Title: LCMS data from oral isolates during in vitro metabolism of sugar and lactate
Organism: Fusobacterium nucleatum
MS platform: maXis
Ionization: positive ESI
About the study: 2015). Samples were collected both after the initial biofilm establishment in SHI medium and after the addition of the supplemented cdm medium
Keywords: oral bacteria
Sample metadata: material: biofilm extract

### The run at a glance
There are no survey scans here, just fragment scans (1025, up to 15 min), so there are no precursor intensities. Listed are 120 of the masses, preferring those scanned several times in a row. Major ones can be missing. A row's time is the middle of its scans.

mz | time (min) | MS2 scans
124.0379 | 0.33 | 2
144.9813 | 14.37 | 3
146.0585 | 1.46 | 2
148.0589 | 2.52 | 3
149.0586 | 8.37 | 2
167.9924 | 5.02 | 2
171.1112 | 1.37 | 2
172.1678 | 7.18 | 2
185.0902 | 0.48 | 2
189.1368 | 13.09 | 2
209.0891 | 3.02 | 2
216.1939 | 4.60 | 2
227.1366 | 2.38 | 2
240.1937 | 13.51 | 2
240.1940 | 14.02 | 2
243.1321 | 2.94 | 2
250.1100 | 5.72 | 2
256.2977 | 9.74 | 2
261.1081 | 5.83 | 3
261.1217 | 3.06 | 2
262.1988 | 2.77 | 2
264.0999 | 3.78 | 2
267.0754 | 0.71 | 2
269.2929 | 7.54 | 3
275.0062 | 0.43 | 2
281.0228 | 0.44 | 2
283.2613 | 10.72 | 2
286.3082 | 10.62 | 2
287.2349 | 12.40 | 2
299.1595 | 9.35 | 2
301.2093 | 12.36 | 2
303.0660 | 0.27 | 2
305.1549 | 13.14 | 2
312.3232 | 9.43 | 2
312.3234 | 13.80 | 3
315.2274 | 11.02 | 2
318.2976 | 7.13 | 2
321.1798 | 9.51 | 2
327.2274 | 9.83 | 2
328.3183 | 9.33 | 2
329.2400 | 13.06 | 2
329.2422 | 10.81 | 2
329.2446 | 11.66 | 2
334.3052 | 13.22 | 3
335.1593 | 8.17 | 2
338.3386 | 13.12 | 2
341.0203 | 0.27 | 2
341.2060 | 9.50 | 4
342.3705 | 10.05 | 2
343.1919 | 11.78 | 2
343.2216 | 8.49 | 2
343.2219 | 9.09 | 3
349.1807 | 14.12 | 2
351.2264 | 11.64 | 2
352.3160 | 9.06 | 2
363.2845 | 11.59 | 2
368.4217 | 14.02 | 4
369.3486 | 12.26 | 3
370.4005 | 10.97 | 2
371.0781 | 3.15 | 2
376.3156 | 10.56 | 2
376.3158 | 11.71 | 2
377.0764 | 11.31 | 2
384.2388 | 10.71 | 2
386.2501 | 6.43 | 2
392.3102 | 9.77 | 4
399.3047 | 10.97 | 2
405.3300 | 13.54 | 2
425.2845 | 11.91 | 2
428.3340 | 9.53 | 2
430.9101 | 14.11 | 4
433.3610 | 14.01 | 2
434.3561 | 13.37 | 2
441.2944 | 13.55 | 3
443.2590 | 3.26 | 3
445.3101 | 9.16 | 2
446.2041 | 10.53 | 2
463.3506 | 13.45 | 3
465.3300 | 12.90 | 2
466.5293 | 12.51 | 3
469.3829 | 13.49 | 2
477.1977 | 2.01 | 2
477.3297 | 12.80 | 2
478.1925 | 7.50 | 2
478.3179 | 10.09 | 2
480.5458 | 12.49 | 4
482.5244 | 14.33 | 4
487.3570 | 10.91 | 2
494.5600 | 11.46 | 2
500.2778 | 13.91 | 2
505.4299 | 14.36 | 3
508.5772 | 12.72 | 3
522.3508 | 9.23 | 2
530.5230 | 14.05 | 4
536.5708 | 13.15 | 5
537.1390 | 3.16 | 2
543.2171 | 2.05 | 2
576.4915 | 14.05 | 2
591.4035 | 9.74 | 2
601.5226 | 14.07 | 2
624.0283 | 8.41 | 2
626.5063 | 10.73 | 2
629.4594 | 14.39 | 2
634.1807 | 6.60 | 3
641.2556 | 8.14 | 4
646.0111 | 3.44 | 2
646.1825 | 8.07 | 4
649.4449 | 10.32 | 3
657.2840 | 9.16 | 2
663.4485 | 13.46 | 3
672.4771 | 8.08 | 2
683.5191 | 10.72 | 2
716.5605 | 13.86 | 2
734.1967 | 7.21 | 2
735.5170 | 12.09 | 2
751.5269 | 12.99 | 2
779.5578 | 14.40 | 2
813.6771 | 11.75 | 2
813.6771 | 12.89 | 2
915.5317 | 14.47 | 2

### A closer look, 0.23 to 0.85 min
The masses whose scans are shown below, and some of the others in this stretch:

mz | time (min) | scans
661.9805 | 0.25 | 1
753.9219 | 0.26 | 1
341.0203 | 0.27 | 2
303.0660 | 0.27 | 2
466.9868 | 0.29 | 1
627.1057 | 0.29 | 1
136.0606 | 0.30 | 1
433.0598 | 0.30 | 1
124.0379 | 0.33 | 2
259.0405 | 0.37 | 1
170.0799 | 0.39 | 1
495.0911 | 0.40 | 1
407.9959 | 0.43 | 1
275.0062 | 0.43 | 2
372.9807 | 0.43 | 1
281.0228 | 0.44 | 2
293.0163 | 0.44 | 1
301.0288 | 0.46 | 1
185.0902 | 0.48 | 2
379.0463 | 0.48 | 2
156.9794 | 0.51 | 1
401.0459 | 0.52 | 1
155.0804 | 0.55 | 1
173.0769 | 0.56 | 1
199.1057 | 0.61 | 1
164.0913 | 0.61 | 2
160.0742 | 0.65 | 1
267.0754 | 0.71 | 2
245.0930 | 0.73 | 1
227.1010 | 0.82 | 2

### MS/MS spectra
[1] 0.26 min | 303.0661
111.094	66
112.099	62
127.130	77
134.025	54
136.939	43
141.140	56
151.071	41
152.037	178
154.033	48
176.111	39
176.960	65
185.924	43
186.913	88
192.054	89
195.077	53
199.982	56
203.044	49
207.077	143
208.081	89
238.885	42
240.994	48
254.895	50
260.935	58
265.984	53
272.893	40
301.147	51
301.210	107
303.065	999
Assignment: Tentative composition C8H19N2O6S2+. This scan alone may not settle the call.

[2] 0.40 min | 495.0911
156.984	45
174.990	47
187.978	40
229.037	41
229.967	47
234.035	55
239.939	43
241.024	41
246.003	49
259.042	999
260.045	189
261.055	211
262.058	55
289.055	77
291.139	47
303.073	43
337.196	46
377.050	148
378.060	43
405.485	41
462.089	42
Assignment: Candidate ion formulas, none certain: C21H23N2O8S2+, score 0.17. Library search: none.

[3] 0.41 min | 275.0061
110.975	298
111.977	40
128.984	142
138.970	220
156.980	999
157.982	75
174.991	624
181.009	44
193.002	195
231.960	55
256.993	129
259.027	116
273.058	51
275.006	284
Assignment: Likely metal adduct ion. (p = 0.84)

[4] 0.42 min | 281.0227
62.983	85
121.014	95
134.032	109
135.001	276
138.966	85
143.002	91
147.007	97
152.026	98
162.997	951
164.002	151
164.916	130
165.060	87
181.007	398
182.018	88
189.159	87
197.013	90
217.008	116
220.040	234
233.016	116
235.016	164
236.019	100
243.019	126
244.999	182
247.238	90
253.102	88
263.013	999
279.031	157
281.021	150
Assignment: Losses from the precursor: H2O to 263.013, 2 H2O to 244.999, CH2O2 to 235.016, CH4S to 233.016. Candidate ion formulas, none certain: C11H9N2O5S+, score 0.80. Top candidate: [M+H]+ of C11H8N2O5S. Under C11H9N2O5S+: assigned ions: 263.013 C11H7N2O4S+, 235.016 C10H7N2O3S+, 181.007 C7H5N2O2S+, 121.014 C3H5O5+. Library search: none.

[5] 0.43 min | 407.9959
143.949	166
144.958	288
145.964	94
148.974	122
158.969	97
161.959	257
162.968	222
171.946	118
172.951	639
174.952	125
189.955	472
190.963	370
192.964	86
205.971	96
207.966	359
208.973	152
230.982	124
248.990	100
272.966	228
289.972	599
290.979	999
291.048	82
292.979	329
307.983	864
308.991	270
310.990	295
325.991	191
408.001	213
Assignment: Likely inorganic or metal-containing ion. (p = 0.80)

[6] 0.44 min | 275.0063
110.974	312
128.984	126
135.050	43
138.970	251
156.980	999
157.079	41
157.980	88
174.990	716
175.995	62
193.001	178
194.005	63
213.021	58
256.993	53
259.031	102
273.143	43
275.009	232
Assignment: Likely metal adduct ion. (p = 0.84)

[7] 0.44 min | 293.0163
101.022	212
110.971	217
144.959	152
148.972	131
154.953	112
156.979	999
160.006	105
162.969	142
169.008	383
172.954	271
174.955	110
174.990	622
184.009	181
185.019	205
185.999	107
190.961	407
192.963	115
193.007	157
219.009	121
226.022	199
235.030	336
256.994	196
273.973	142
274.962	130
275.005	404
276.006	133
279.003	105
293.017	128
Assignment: Losses from the precursor: H2O to 275.005, 2 H2O to 256.994. No formula scored well. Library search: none.

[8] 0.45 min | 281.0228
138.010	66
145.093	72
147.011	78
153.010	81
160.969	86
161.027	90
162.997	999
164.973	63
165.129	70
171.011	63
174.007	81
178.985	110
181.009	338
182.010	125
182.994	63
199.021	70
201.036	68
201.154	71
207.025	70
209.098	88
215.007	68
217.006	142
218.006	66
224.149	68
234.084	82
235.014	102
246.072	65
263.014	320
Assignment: Losses from the precursor: CH2O2 to 235.014, CH2O2 + H2O to 217.006. No formula scored well. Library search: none.

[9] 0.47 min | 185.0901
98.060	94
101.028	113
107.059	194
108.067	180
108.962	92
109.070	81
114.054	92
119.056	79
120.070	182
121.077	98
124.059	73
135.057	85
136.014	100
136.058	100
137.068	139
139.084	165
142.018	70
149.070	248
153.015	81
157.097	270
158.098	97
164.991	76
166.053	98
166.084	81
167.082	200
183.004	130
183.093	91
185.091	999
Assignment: Losses from the precursor: CH2O2 to 139.084. No formula scored well. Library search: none.

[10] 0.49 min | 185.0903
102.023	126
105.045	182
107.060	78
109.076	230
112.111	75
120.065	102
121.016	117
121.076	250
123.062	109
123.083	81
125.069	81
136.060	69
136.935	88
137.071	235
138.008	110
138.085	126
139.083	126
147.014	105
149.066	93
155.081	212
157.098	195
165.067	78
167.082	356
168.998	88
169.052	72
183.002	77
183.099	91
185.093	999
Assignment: Losses from the precursor: CH2O2 to 139.083, C2H4O2 to 125.069. No formula scored well. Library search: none.

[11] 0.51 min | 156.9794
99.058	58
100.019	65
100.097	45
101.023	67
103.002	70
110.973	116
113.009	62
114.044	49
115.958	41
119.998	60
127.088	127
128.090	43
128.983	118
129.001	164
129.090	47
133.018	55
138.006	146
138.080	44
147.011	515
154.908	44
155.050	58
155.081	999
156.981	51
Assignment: Losses from the precursor: CO to 128.983, CH2O2 to 110.973. No formula scored well. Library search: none.

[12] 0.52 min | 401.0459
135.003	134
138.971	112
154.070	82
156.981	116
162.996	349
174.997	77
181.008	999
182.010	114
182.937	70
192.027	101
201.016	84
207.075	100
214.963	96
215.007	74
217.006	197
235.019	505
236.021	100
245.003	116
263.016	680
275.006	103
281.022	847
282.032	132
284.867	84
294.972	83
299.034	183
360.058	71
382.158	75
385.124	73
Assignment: Candidate ion formulas, none certain: C17H18ClO7S+, score 0.19. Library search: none.

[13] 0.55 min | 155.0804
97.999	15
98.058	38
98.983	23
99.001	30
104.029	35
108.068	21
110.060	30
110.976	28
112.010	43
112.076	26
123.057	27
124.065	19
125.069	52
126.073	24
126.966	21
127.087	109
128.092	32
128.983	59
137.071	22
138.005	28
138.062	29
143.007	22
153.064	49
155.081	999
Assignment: Tentative composition C7H11N2O2+. This scan alone may not settle the call.

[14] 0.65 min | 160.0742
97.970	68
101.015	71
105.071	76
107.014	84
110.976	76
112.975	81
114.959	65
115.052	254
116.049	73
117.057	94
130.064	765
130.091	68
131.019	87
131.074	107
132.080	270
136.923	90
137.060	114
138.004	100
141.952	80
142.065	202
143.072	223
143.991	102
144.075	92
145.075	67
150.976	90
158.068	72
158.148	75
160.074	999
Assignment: Tentative composition C8H11NNaO+. This ion alone may not settle the call.

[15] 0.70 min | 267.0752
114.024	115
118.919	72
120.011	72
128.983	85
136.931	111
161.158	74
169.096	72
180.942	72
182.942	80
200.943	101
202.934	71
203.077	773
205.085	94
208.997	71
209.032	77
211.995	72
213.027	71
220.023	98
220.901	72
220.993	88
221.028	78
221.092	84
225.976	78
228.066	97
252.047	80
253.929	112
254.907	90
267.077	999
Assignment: Tentative composition C10H16N2NaO3S+. This scan alone may not settle the call. (p = 0.59).
Possible structures for C10H16N2O3S [M+Na]+ (probability):
Cyclo(L-Pro-OMet), C[S+]([O-])CCC1NC(=O)C2CCCN2C1=O 0.22
other 0.78
Assigned peaks:
m/z 267.077 C10H16N2NaO3S+ (precursor)
m/z 208.997 C6H6N2NaO3S+ (loss of C4H10)
m/z 205.085 C10H14NaO3+ (loss of H2N2S)
m/z 203.077 C9H12N2NaO2+ (loss of CH4OS)
m/z 120.011 C3H6NO2S+ (loss of C7H10NNaO)

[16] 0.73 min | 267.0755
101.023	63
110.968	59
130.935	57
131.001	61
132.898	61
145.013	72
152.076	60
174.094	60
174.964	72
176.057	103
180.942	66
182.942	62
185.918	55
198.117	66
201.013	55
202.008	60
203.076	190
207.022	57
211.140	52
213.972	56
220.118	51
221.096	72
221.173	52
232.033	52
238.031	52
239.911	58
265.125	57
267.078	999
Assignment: Tentative composition C10H16N2NaO3S+. This scan alone may not settle the call.

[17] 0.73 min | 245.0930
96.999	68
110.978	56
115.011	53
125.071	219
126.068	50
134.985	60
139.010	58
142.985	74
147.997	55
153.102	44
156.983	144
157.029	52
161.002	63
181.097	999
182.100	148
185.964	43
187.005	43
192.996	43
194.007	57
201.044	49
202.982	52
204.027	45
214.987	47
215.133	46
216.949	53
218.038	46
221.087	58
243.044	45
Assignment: Tentative composition C13H13N2O3+. This scan alone may not settle the call.

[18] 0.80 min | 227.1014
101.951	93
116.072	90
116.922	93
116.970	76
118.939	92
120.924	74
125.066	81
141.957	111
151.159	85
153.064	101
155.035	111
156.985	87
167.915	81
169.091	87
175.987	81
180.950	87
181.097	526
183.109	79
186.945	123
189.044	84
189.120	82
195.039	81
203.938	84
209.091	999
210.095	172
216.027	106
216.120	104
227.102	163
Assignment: Ion C10H15N2O4+, likely [M+H]+ of C10H14N2O4; structure open. This scan alone may not settle the call. (p = 0.73).
Assigned peaks:
m/z 227.102 C10H15N2O4+ (precursor)
m/z 209.091 C10H13N2O3+ (loss of H2O)
m/z 181.097 C9H13N2O2+ (loss of CH2O2)
m/z 155.035 C7H7O4+ (loss of C3H8N2)
m/z 153.064 C7H9N2O2+ (loss of C3H6O2)
m/z 116.072 C5H10NO2+ (loss of C5H5NO2)

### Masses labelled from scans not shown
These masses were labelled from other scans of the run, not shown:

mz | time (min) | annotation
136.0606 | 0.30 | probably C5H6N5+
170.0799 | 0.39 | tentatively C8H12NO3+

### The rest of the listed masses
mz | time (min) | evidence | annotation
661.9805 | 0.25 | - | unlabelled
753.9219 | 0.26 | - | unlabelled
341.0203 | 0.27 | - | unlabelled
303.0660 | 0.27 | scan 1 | tentatively C8H19N2O6S2+
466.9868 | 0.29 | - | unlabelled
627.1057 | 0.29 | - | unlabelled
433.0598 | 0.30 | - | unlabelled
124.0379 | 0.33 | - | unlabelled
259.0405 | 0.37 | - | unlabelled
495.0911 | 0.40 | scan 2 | unlabelled
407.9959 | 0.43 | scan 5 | probably an inorganic or metal-containing ion
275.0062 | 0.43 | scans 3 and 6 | probably a metal adduct ion
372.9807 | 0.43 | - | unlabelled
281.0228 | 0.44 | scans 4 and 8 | unlabelled
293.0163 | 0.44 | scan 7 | unlabelled
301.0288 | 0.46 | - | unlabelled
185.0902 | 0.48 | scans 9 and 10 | unlabelled
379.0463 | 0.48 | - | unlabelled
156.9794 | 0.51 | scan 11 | unlabelled
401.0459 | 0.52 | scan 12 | unlabelled
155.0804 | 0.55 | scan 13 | tentatively C7H11N2O2+
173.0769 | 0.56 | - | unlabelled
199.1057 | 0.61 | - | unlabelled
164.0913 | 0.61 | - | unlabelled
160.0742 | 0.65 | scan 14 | tentatively C8H11NNaO+
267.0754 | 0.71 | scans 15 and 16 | tentatively C10H16N2NaO3S+
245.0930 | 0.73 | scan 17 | tentatively C13H13N2O3+
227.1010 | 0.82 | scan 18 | probably C10H14N2O4 [M+H]+